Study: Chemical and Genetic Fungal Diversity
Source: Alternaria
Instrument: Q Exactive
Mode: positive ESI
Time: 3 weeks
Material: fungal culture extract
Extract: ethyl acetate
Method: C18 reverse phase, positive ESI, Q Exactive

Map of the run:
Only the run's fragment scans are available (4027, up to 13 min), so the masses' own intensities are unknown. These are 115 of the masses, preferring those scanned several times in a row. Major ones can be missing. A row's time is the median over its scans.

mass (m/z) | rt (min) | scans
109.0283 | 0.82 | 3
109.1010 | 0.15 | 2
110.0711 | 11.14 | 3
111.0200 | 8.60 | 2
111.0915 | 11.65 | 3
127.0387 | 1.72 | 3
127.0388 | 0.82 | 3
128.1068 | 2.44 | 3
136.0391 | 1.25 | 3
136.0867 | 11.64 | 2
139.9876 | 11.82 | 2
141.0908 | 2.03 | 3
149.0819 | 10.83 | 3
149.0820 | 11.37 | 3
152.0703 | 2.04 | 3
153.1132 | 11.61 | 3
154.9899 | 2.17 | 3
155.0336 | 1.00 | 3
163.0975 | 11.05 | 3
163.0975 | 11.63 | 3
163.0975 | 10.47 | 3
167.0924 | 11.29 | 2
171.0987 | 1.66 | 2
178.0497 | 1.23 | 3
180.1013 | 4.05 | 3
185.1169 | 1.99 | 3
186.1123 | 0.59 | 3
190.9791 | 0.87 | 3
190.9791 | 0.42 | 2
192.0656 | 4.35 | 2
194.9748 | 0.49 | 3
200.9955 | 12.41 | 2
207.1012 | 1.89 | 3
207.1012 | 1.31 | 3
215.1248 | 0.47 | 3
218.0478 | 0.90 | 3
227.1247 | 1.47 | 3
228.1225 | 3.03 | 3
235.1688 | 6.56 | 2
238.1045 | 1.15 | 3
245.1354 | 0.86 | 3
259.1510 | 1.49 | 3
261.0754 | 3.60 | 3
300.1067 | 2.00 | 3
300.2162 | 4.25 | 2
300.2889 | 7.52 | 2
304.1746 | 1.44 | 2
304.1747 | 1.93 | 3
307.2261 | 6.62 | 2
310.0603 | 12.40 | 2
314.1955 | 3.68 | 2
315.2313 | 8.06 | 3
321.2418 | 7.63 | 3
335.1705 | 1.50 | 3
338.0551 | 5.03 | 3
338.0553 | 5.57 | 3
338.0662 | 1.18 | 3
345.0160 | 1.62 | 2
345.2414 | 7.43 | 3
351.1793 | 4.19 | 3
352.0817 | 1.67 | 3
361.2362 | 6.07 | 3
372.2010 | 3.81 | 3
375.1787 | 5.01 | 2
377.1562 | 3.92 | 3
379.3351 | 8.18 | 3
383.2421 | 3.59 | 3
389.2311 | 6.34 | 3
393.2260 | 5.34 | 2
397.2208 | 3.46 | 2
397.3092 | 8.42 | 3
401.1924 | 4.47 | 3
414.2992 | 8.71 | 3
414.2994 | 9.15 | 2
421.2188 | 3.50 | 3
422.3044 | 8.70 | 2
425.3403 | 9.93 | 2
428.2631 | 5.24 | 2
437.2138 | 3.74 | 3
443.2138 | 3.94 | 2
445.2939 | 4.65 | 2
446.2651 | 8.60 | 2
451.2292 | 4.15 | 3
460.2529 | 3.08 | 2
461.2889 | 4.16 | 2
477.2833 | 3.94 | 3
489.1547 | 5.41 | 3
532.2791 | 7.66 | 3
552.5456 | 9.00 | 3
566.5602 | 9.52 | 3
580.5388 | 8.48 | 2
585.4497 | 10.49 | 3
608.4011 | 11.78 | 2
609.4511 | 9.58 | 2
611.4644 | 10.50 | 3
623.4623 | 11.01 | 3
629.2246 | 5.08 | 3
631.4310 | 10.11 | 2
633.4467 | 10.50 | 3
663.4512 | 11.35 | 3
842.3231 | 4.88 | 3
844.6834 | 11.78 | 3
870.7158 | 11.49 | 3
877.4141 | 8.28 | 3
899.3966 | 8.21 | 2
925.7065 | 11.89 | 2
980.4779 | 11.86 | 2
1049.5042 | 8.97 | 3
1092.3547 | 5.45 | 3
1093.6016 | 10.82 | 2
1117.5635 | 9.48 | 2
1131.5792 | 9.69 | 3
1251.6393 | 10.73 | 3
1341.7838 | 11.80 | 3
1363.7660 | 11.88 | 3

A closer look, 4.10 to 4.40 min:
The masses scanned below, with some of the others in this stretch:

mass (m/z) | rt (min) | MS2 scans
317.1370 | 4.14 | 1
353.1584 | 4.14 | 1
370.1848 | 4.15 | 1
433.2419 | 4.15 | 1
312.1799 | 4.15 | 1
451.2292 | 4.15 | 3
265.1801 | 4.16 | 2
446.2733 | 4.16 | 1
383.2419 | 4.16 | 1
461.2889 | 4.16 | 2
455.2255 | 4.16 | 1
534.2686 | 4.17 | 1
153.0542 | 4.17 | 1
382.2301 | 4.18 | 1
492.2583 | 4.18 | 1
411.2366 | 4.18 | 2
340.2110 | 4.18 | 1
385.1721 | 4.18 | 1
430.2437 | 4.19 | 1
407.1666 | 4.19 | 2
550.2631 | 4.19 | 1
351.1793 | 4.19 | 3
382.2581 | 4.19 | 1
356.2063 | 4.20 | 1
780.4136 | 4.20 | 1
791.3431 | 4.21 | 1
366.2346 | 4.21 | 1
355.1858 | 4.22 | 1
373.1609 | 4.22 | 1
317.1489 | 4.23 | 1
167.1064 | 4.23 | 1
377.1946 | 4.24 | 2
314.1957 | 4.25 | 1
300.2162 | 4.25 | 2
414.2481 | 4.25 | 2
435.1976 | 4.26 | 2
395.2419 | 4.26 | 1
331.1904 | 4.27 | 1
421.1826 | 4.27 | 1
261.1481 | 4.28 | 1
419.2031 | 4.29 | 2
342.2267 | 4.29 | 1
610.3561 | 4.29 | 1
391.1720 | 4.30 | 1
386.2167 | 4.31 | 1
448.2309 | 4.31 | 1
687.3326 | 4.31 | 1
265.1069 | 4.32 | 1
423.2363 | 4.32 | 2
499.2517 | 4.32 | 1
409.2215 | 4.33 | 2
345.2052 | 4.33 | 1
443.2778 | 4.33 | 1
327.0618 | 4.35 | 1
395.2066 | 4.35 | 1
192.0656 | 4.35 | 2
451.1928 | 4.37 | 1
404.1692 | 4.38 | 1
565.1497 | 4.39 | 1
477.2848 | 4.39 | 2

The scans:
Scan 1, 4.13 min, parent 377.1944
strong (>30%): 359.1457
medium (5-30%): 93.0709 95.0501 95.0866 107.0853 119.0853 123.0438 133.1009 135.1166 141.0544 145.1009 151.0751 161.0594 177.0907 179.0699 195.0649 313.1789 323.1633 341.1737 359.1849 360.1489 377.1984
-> Ion formula probably C21H29O6+.

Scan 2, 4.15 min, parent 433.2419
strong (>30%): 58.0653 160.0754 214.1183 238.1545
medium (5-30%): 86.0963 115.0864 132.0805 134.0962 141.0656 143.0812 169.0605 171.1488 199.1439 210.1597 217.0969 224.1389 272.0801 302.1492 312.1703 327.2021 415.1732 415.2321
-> [M+H]+ of C22H32N4O5; a weak lead is CC(C)CC1NC(=O)C(C)N(C)C(=O)CNC(=O)C(C(O)c2ccccc2)N(C)C1=O or something close to it. (p = 0.65). Class: Carboxylic acids and derivatives.
Peak assignments: 58.0653 C3H8N+ | 86.0963 C5H12N+ | 115.0864 C5H11N2O+ | 132.0805 C9H10N+ | 134.0962 C9H12N+ | 141.0656 C6H9N2O2+ | 143.0812 C6H11N2O2+ | 160.0754 C10H10NO+ | 169.0605 C7H9N2O3+ | 171.1488 C9H19N2O+ | 199.1439 C10H19N2O2+ | 210.1597 C11H20N3O+ | 214.1183 C9H16N3O3+ | 217.0969 C12H13N2O2+ | 224.1389 C11H18N3O2+ | 238.1545 C12H20N3O2+ loss of C10H13NO3 | 302.1492 C16H20N3O3+ loss of C6H13NO2 | 312.1703 C18H22N3O2+ loss of C4H11NO3 | 327.2021 C15H27N4O4+ loss of C7H6O | 415.2321 C22H31N4O4+ loss of H2O

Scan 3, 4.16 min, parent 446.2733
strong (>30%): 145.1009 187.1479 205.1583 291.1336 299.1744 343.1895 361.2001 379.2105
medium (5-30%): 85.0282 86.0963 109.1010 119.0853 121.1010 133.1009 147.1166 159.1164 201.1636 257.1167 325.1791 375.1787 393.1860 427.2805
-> Ion formula probably C22H40NO8+. (p = 0.79).
Peak assignments: 85.0282 C4H5O2+ | 109.1010 C8H13+ | 119.0853 C9H11+ | 133.1009 C10H13+ | 145.1009 C11H13+ | 147.1166 C11H15+ | 159.1164 C12H15+ | 187.1479 C14H19+ | 201.1636 C15H21+ | 205.1583 C14H21O+ | 343.1895 C21H27O4+ | 361.2001 C21H29O5+ | 379.2105 C21H31O6+

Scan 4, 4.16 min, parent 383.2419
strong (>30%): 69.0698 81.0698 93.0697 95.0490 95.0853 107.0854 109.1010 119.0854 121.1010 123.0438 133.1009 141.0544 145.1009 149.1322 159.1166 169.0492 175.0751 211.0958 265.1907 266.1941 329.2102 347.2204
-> C21H35O6+; most likely C21H34O6 as [M+H]+. No structure assigned. (p = 0.95).
Peak assignments: 69.0698 C5H9+ | 81.0698 C6H9+ | 93.0697 C7H9+ | 95.0490 C6H7O+ | 95.0853 C7H11+ | 107.0854 C8H11+ | 109.1010 C8H13+ | 119.0854 C9H11+ | 123.0438 C7H7O2+ | 133.1009 C10H13+ | 141.0544 C7H9O3+ | 145.1009 C11H13+ | 149.1322 C11H17+ | 159.1166 C12H15+ | 169.0492 C8H9O4+ | 175.0751 C11H11O2+ | 211.0958 C11H15O4+ loss of C10H20O2 | 329.2102 C21H29O3+ loss of 3 H2O | 347.2204 C21H31O4+ loss of 2 H2O

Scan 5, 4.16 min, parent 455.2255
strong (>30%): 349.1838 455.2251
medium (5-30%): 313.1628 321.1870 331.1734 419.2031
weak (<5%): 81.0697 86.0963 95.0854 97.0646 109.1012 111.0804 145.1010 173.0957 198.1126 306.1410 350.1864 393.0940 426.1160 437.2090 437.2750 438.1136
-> Elutes with scan 2, and the two masses fit one molecule, C22H32N4O5, as [M+H]+ there and [M+Na]+ here. Going by this scan only: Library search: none. No formula scored well. By mass alone: 145.1010 C11H13+, 111.0804 C7H11O+, 109.1012 C8H13+, 97.0646 C6H9O+, 95.0854 C7H11+, 86.0963 C5H12N+, 81.0697 C6H9+.

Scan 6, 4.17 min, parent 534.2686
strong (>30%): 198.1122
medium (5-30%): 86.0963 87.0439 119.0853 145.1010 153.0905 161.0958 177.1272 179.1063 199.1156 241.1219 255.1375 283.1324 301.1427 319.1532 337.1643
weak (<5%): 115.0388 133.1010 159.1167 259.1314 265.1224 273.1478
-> Ion formula probably C28H40NO9+. (p = 0.79).
Peak assignments: 86.0963 C5H12N+ | 87.0439 C4H7O2+ | 115.0388 C5H7O3+ | 119.0853 C9H11+ | 133.1010 C10H13+ | 145.1010 C11H13+ | 153.0905 C9H13O2+ | 159.1167 C12H15+ | 161.0958 C11H13O+ | 177.1272 C12H17O+ | 179.1063 C11H15O2+ | 198.1122 C10H16NO3+ | 241.1219 C16H17O2+ | 255.1375 C17H19O2+ | 265.1224 C18H17O2+ | 273.1478 C17H21O3+ | 283.1324 C18H19O3+ | 301.1427 C18H21O4+ | 319.1532 C18H23O5+ | 337.1643 C18H25O6+ loss of C10H15NO3

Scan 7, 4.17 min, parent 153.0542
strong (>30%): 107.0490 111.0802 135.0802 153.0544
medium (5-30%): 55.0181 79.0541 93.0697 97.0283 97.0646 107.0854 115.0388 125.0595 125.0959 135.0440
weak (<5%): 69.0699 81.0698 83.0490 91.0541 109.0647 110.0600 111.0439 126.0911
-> C8H9O3+; most likely C8H8O3 as [M+H]+. No structure assigned. (p = 0.86).
Chance of each structure for C8H8O3 [M+H]+: 6,8a-dihydro-4aH-pyrano[3,2-b]pyran-2-one, O=C1C=CC2OCC=CC2O1 0.06 | CC1OC1C=C1C=CC(=O)O1 (in silico) 0.06 | 5-[(E)-4-hydroxybut-2-enylidene]furan-2-one, O=C1C=CC(=CC=CCO)O1 0.03 | other 0.85
Peak assignments: 55.0181 C3H3O+ loss of C5H6O2 | 69.0699 C5H9+ loss of C3O3 | 79.0541 C6H7+ loss of C2H2O3 | 81.0698 C6H9+ loss of C2O3 | 83.0490 C5H7O+ loss of C3H2O2 | 91.0541 C7H7+ loss of CH2O3 | 97.0283 C5H5O2+ loss of C3H4O | 97.0646 C6H9O+ loss of C2O2 | 107.0490 C7H7O+ loss of CH2O2 | 109.0647 C7H9O+ loss of CO2 | 111.0439 C6H7O2+ loss of C2H2O | 115.0388 C5H7O3+ loss of C3H2 | 125.0595 C7H9O2+ loss of CO | 135.0440 C8H7O2+ loss of H2O | 153.0544 precursor

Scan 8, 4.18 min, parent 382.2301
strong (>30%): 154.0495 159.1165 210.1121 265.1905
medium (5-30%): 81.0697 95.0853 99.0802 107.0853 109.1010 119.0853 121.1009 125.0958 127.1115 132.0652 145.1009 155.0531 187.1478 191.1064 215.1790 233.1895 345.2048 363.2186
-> Ion formula probably C21H33O6+. The selected precursor is its M+1 isotope peak. (p = 0.79)

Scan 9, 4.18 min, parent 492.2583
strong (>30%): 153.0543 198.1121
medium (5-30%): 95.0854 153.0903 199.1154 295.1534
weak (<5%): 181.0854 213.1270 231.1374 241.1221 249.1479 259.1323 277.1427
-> Ion formula probably C26H38NO8+. (p = 0.81).
Peak assignments: 95.0854 C7H11+ | 153.0543 C8H9O3+ | 153.0903 C9H13O2+ | 181.0854 C10H13O3+ | 198.1121 C10H16NO3+ | 295.1534 C16H23O5+ loss of C10H15NO3

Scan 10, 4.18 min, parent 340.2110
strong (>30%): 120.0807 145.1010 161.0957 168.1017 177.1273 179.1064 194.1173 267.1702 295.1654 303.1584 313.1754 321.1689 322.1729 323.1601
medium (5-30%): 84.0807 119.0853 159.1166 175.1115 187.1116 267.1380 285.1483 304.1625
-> Ion formula probably C18H30NO5+. (p = 0.60).
Peak assignments: 84.0807 C5H10N+ | 119.0853 C9H11+ | 120.0807 C8H10N+ | 145.1010 C11H13+ loss of C7H17NO5 | 159.1166 C12H15+ loss of C6H15NO5 | 161.0957 C11H13O+ loss of C7H17NO4 | 168.1017 C9H14NO2+ loss of C9H16O3 | 175.1115 C12H15O+ loss of C6H15NO4 | 177.1273 C12H17O+ loss of C6H13NO4 | 179.1064 C11H15O2+ loss of C7H15NO3 | 187.1116 C13H15O+ | 194.1173 C11H16NO2+ loss of C7H14O3

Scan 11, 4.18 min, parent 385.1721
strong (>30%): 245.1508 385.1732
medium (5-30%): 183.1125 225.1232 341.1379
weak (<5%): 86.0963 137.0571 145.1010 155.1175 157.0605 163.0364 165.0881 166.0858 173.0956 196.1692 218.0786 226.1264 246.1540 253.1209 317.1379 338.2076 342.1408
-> Ion formula probably C19H26N2NaO5+. A better scan would help confirm this. (p = 0.79).
Peak assignments: 86.0963 C5H12N+ | 137.0571 C6H10NaO2+ | 145.1010 C11H13+ | 155.1175 C8H15N2O+ | 157.0605 C6H9N2O3+ | 163.0364 C7H8NaO3+ | 165.0881 C8H14NaO2+ | 166.0858 C9H12NO2+ | 173.0956 C12H13O+ | 183.1125 C9H15N2O2+ | 196.1692 C12H22NO+ loss of C7H4NNaO4 | 218.0786 C10H13NNaO3+ loss of C9H13NO2 | 225.1232 C11H17N2O3+ loss of C8H9NaO2 | 245.1508 C14H22NaO2+ loss of C5H4N2O3 | 253.1209 C17H17O2+ | 317.1379 C18H21O5+ loss of CH5N2Na | 385.1732 precursor

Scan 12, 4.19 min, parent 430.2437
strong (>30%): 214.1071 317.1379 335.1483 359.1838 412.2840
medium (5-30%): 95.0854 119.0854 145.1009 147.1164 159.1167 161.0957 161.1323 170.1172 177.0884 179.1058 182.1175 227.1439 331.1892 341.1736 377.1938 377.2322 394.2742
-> Ion formula probably C21H36NO8+. A better scan would help confirm this. (p = 0.62).
Peak assignments: 95.0854 C7H11+ | 119.0854 C9H11+ | 145.1009 C11H13+ | 147.1164 C11H15+ | 159.1167 C12H15+ | 161.0957 C11H13O+ | 161.1323 C12H17+ | 170.1172 C9H16NO2+ | 179.1058 C11H15O2+ | 182.1175 C10H16NO2+ | 214.1071 C10H16NO4+ | 317.1379 C18H21O5+ | 331.1892 C20H27O4+ | 335.1483 C18H23O6+ | 341.1736 C21H25O4+ | 359.1838 C21H27O5+ | 377.1938 C21H29O6+ loss of 2 H2O + NH3

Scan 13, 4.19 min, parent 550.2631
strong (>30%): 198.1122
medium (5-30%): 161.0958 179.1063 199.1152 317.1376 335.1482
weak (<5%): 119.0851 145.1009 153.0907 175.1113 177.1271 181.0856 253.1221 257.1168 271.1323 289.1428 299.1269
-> Ion formula probably C28H40NO10+. (p = 0.83).
Peak assignments: 153.0907 C9H13O2+ | 161.0958 C11H13O+ | 179.1063 C11H15O2+ | 198.1122 C10H16NO3+ | 271.1323 C17H19O3+ | 299.1269 C18H19O4+ | 317.1376 C18H21O5+ | 335.1482 C18H23O6+

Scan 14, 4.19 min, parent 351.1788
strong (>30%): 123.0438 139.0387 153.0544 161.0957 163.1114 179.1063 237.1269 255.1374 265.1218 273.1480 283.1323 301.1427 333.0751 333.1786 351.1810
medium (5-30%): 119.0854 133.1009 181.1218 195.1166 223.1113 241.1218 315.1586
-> Ion formula probably C19H27O6+. (p = 0.63).
Peak assignments: 119.0854 C9H11+ | 123.0438 C7H7O2+ | 133.1009 C10H13+ | 139.0387 C7H7O3+ | 153.0544 C8H9O3+ loss of C11H18O3 | 161.0957 C11H13O+ loss of C8H14O5 | 163.1114 C11H15O+ loss of C8H12O5 | 179.1063 C11H15O2+ loss of C8H12O4 | 181.1218 C11H17O2+ loss of C8H10O4 | 223.1113 C16H15O+ | 237.1269 C17H17O+ | 241.1218 C16H17O2+ | 255.1374 C17H19O2+ | 265.1218 C18H17O2+ | 273.1480 C17H21O3+ loss of C2H6O3 | 283.1323 C18H19O3+ | 301.1427 C18H21O4+ | 315.1586 C19H23O4+ loss of 2 H2O | 351.1810 precursor

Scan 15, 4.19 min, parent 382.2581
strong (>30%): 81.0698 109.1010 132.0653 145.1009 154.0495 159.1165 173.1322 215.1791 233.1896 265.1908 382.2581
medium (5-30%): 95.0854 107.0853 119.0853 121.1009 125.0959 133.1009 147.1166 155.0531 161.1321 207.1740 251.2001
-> Composition C21H36NO5+; not identified further. (p = 0.98).
Peak assignments: 81.0698 C6H9+ | 95.0854 C7H11+ | 107.0853 C8H11+ | 109.1010 C8H13+ | 119.0853 C9H11+ | 125.0959 C8H13O+ | 132.0653 C5H10NO3+ | 133.1009 C10H13+ | 145.1009 C11H13+ | 147.1166 C11H15+ | 154.0495 C7H8NO3+ | 159.1165 C12H15+ | 161.1321 C12H17+ | 173.1322 C13H17+ | 207.1740 C14H23O+ loss of C7H13NO4 | 215.1791 C16H23+ loss of C5H13NO5 | 233.1896 C16H25O+ loss of C5H11NO4 | 251.2001 C16H27O2+ loss of C5H9NO3 | 382.2581 precursor

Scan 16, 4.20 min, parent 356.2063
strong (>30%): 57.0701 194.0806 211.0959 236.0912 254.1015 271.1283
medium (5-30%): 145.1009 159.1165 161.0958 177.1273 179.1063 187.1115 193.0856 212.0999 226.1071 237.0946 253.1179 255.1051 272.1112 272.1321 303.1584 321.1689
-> Composition C18H30NO6+; not identified further. A better scan would help confirm this. (p = 0.92).
Peak assignments: 57.0701 C4H9+ | 145.1009 C11H13+ | 159.1165 C12H15+ loss of C6H15NO6 | 161.0958 C11H13O+ loss of C7H17NO5 | 177.1273 C12H17O+ loss of C6H13NO5 | 179.1063 C11H15O2+ loss of C7H15NO4 | 187.1115 C13H15O+ | 193.0856 C11H13O3+ loss of C7H17NO3 | 194.0806 C10H12NO3+ loss of C8H18O3 | 211.0959 C11H15O4+ loss of C7H15NO2 | 226.1071 C11H16NO4+ loss of C7H14O2 | 254.1015 C12H16NO5+ loss of C6H14O | 303.1584 C18H23O4+ loss of 2 H2O + NH3 | 321.1689 C18H25O5+ loss of H2O + NH3

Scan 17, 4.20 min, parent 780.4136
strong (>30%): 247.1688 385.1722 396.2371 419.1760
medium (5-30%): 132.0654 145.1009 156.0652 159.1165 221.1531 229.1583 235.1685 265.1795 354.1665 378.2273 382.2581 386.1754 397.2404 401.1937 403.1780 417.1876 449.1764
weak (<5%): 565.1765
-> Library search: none. No formula scored well. By mass alone: 159.1165 C12H15+, 156.0652 C7H10NO3+, 145.1009 C11H13+, 132.0654 C5H10NO3+.

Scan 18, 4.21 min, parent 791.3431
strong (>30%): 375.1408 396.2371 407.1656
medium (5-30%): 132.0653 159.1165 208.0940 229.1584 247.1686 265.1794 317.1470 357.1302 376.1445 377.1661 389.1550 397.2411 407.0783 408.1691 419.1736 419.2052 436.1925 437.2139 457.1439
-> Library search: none. No formula scored well. By mass alone: 159.1165 C12H15+, 132.0653 C5H10NO3+.

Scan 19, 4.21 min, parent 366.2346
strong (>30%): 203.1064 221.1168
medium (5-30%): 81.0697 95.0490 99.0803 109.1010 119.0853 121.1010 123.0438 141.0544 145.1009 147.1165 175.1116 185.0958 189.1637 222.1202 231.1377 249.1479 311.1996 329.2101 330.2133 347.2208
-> C21H33O5+; most likely C21H32O5 as [M+H]+. No structure assigned. The selected precursor is its M+1 isotope peak. (p = 0.81)

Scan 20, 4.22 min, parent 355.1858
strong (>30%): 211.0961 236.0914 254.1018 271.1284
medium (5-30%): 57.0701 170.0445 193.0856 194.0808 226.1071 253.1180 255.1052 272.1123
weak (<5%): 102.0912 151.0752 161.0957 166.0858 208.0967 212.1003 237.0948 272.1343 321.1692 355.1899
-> Ion formula probably C17H27N2O6+. (p = 0.56).
Peak assignments: 57.0701 C4H9+ | 151.0752 C9H11O2+ | 170.0445 C7H8NO4+ loss of C10H19NO2 | 193.0856 C11H13O3+ loss of C6H14N2O3 | 194.0808 C10H12NO3+ loss of C7H15NO3 | 211.0961 C11H15O4+ loss of C6H12N2O2 | 226.1071 C11H16NO4+ loss of C6H11NO2 | 236.0914 C12H14NO4+ loss of C5H13NO2 | 253.1180 C12H17N2O4+ loss of C5H10O2 | 254.1018 C12H16NO5+ loss of C5H11NO | 271.1284 C12H19N2O5+ loss of C5H8O | 272.1123 C12H18NO6+ loss of C5H9N

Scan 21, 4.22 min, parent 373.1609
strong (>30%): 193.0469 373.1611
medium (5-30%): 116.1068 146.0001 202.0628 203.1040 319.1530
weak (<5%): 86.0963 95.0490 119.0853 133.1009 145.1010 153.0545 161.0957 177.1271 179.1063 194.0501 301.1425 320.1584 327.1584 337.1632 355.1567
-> C19H26NaO6+; most likely C19H26O6 as [M+Na]+. No structure assigned. (p = 0.90).
Peak assignments: 119.0853 C9H11+ | 153.0545 C8H9O3+ | 161.0957 C11H13O+ | 193.0469 C8H10NaO4+ loss of C11H16O2 | 202.0628 C12H10O3+• | 203.1040 C11H16NaO2+ loss of C8H10O4 | 301.1425 C18H21O4+ | 319.1530 C18H23O5+ loss of CH3NaO | 337.1632 C18H25O6+ loss of CHNa | 373.1611 precursor

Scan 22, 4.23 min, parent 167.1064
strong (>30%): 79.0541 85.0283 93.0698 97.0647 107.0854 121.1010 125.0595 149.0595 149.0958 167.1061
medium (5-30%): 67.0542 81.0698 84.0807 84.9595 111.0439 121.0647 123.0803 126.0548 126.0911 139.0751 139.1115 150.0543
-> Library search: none. No formula scored well. Precursor loses H2O to 149.0958, C3H6 to 125.0595, C4H8 to 111.0439, C2H4O2 to 107.0854. By mass alone: 149.0958 C10H13O+, 139.1115 C9H15O+, 126.0911 C7H12NO+, 125.0595 C7H9O2+, 123.0803 C8H11O+, 121.0647 C8H9O+, 111.0439 C6H7O2+, 107.0854 C8H11+, 97.0647 C6H9O+, 93.0698 C7H9+, 85.0283 C4H5O2+, 81.0698 C6H9+, 79.0541 C6H7+, 67.0542 C5H7+.

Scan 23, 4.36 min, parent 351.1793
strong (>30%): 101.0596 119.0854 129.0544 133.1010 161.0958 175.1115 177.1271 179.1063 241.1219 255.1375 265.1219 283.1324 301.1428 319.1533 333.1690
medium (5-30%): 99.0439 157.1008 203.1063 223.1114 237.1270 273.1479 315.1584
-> Comes out with scan 21, and together they fit one molecule, C19H26O6, as [M+Na]+ there and [M+H]+ here. So this ion is probably C19H27O6+.
Peak assignments: 99.0439 C5H7O2+ | 101.0596 C5H9O2+ | 119.0854 C9H11+ | 129.0544 C6H9O3+ | 133.1010 C10H13+ | 157.1008 C12H13+ loss of C7H14O6 | 161.0958 C11H13O+ loss of C8H14O5 | 175.1115 C12H15O+ loss of C7H12O5 | 177.1271 C12H17O+ loss of C7H10O5 | 179.1063 C11H15O2+ loss of C8H12O4 | 203.1063 C13H15O2+ loss of C6H12O4 | 223.1114 C16H15O+ | 237.1270 C17H17O+ | 241.1219 C16H17O2+ | 255.1375 C17H19O2+ | 265.1219 C18H17O2+ | 273.1479 C17H21O3+ loss of C2H6O3 | 283.1324 C18H19O3+ | 301.1428 C18H21O4+ | 315.1584 C19H23O4+ loss of 2 H2O | 319.1533 C18H23O5+ loss of CH4O | 333.1690 C19H25O5+ loss of H2O

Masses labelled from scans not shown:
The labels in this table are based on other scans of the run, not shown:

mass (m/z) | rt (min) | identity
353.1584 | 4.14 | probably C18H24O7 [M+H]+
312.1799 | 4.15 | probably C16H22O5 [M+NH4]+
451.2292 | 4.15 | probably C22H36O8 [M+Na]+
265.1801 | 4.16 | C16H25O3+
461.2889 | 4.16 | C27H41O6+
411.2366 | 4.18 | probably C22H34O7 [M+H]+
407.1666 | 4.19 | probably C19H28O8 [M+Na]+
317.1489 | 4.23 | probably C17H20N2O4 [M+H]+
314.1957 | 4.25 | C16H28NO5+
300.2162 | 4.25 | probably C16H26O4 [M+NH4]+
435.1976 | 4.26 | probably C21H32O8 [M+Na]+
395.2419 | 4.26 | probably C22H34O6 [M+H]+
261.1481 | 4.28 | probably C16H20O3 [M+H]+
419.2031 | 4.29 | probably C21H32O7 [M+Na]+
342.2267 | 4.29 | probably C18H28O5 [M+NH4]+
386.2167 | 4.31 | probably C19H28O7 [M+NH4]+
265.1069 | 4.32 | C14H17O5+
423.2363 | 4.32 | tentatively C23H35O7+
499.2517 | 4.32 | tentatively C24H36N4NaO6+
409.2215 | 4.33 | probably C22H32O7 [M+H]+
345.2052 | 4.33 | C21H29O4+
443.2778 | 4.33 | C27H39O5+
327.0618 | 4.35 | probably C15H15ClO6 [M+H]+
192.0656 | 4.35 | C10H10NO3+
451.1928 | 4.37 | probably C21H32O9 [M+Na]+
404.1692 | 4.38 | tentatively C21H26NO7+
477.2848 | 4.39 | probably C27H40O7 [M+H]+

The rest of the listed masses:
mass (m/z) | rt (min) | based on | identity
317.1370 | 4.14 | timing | probably [M+H-2H2O]+ of the molecule that gives 353.1584 (C18H24O7)
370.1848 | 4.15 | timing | probably [M+NH4]+ of the molecule that gives 353.1584 (C18H24O7)
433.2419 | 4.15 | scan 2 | tentatively CC(C)CC1NC(=O)C(C)N(C)C(=O)CNC(=O)C(C(O)c2ccccc2)N(C)C1=O or an isomer, C22H32N4O5 [M+H]+
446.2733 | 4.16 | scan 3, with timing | probably [M+NH4]+ of the molecule that gives 451.2292 (C22H36O8)
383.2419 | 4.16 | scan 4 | probably C21H34O6 [M+H]+
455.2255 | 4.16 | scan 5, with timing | probably [M+Na]+ of the molecule that gives 433.2419 (C22H32N4O5)
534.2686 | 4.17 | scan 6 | tentatively C28H40NO9+
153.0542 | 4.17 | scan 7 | probably C8H8O3 [M+H]+
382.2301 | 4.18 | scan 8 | perhaps an isotope peak of C21H33O6+
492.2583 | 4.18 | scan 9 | tentatively C26H38NO8+
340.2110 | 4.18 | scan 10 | tentatively C18H30NO5+
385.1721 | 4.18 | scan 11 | tentatively C19H26N2NaO5+
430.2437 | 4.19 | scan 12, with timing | probably [M+NH4]+ of the molecule that gives 435.1976 (C21H32O8)
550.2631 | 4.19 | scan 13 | tentatively C28H40NO10+
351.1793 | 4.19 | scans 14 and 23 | tentatively C19H27O6+
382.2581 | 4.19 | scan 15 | C21H36NO5+
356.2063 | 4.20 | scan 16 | probably C18H30NO6+
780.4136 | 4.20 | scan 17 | unknown
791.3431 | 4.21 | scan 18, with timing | probably [2M+Na]+ of the molecule that gives 407.1666 (C19H28O8)
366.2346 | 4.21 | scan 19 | perhaps an isotope peak of C21H33O5+
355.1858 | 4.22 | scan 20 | tentatively C17H27N2O6+
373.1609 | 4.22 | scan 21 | probably C19H26O6 [M+Na]+
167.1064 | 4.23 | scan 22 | unknown
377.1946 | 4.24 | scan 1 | tentatively C21H29O6+
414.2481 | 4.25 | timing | probably [M+NH4]+ of the molecule that gives 419.2031 (C21H32O7)
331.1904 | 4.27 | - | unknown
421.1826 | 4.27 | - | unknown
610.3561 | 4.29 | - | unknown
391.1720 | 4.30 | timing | probably [M+Na]+ of the molecule that gives 386.2167 (C19H28O7)
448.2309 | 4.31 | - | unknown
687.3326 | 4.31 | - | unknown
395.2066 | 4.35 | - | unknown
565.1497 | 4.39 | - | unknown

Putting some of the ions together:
- At 4.14 min, 3 masses probably come from one molecule, C18H24O7: 353.1584 [M+H]+, 370.1848 [M+NH4]+ and 317.1370 [M+H-2H2O]+.
- At 4.15 min, 2 masses probably come from one molecule, tentatively CC(C)CC1NC(=O)C(C)N(C)C(=O)CNC(=O)C(C(O)c2ccccc2)N(C)C1=O or an isomer (C22H32N4O5): 433.2419 [M+H]+ and 455.2255 [M+Na]+.
- At 4.15 min, 2 masses probably come from one molecule, C22H36O8: 451.2292 [M+Na]+ and 446.2733 [M+NH4]+.
- At 4.19 min, 2 masses probably come from one molecule, C19H28O8: 407.1666 [M+Na]+ and 791.3431 [2M+Na]+.
- At 4.26 min, 2 masses probably come from one molecule, C21H32O8: 435.1976 [M+Na]+ and 430.2437 [M+NH4]+.
- At 4.29 min, 2 masses probably come from one molecule, C21H32O7: 419.2031 [M+Na]+ and 414.2481 [M+NH4]+.
- At 4.31 min, 2 masses probably come from one molecule, C19H28O7: 386.2167 [M+NH4]+ and 391.1720 [M+Na]+.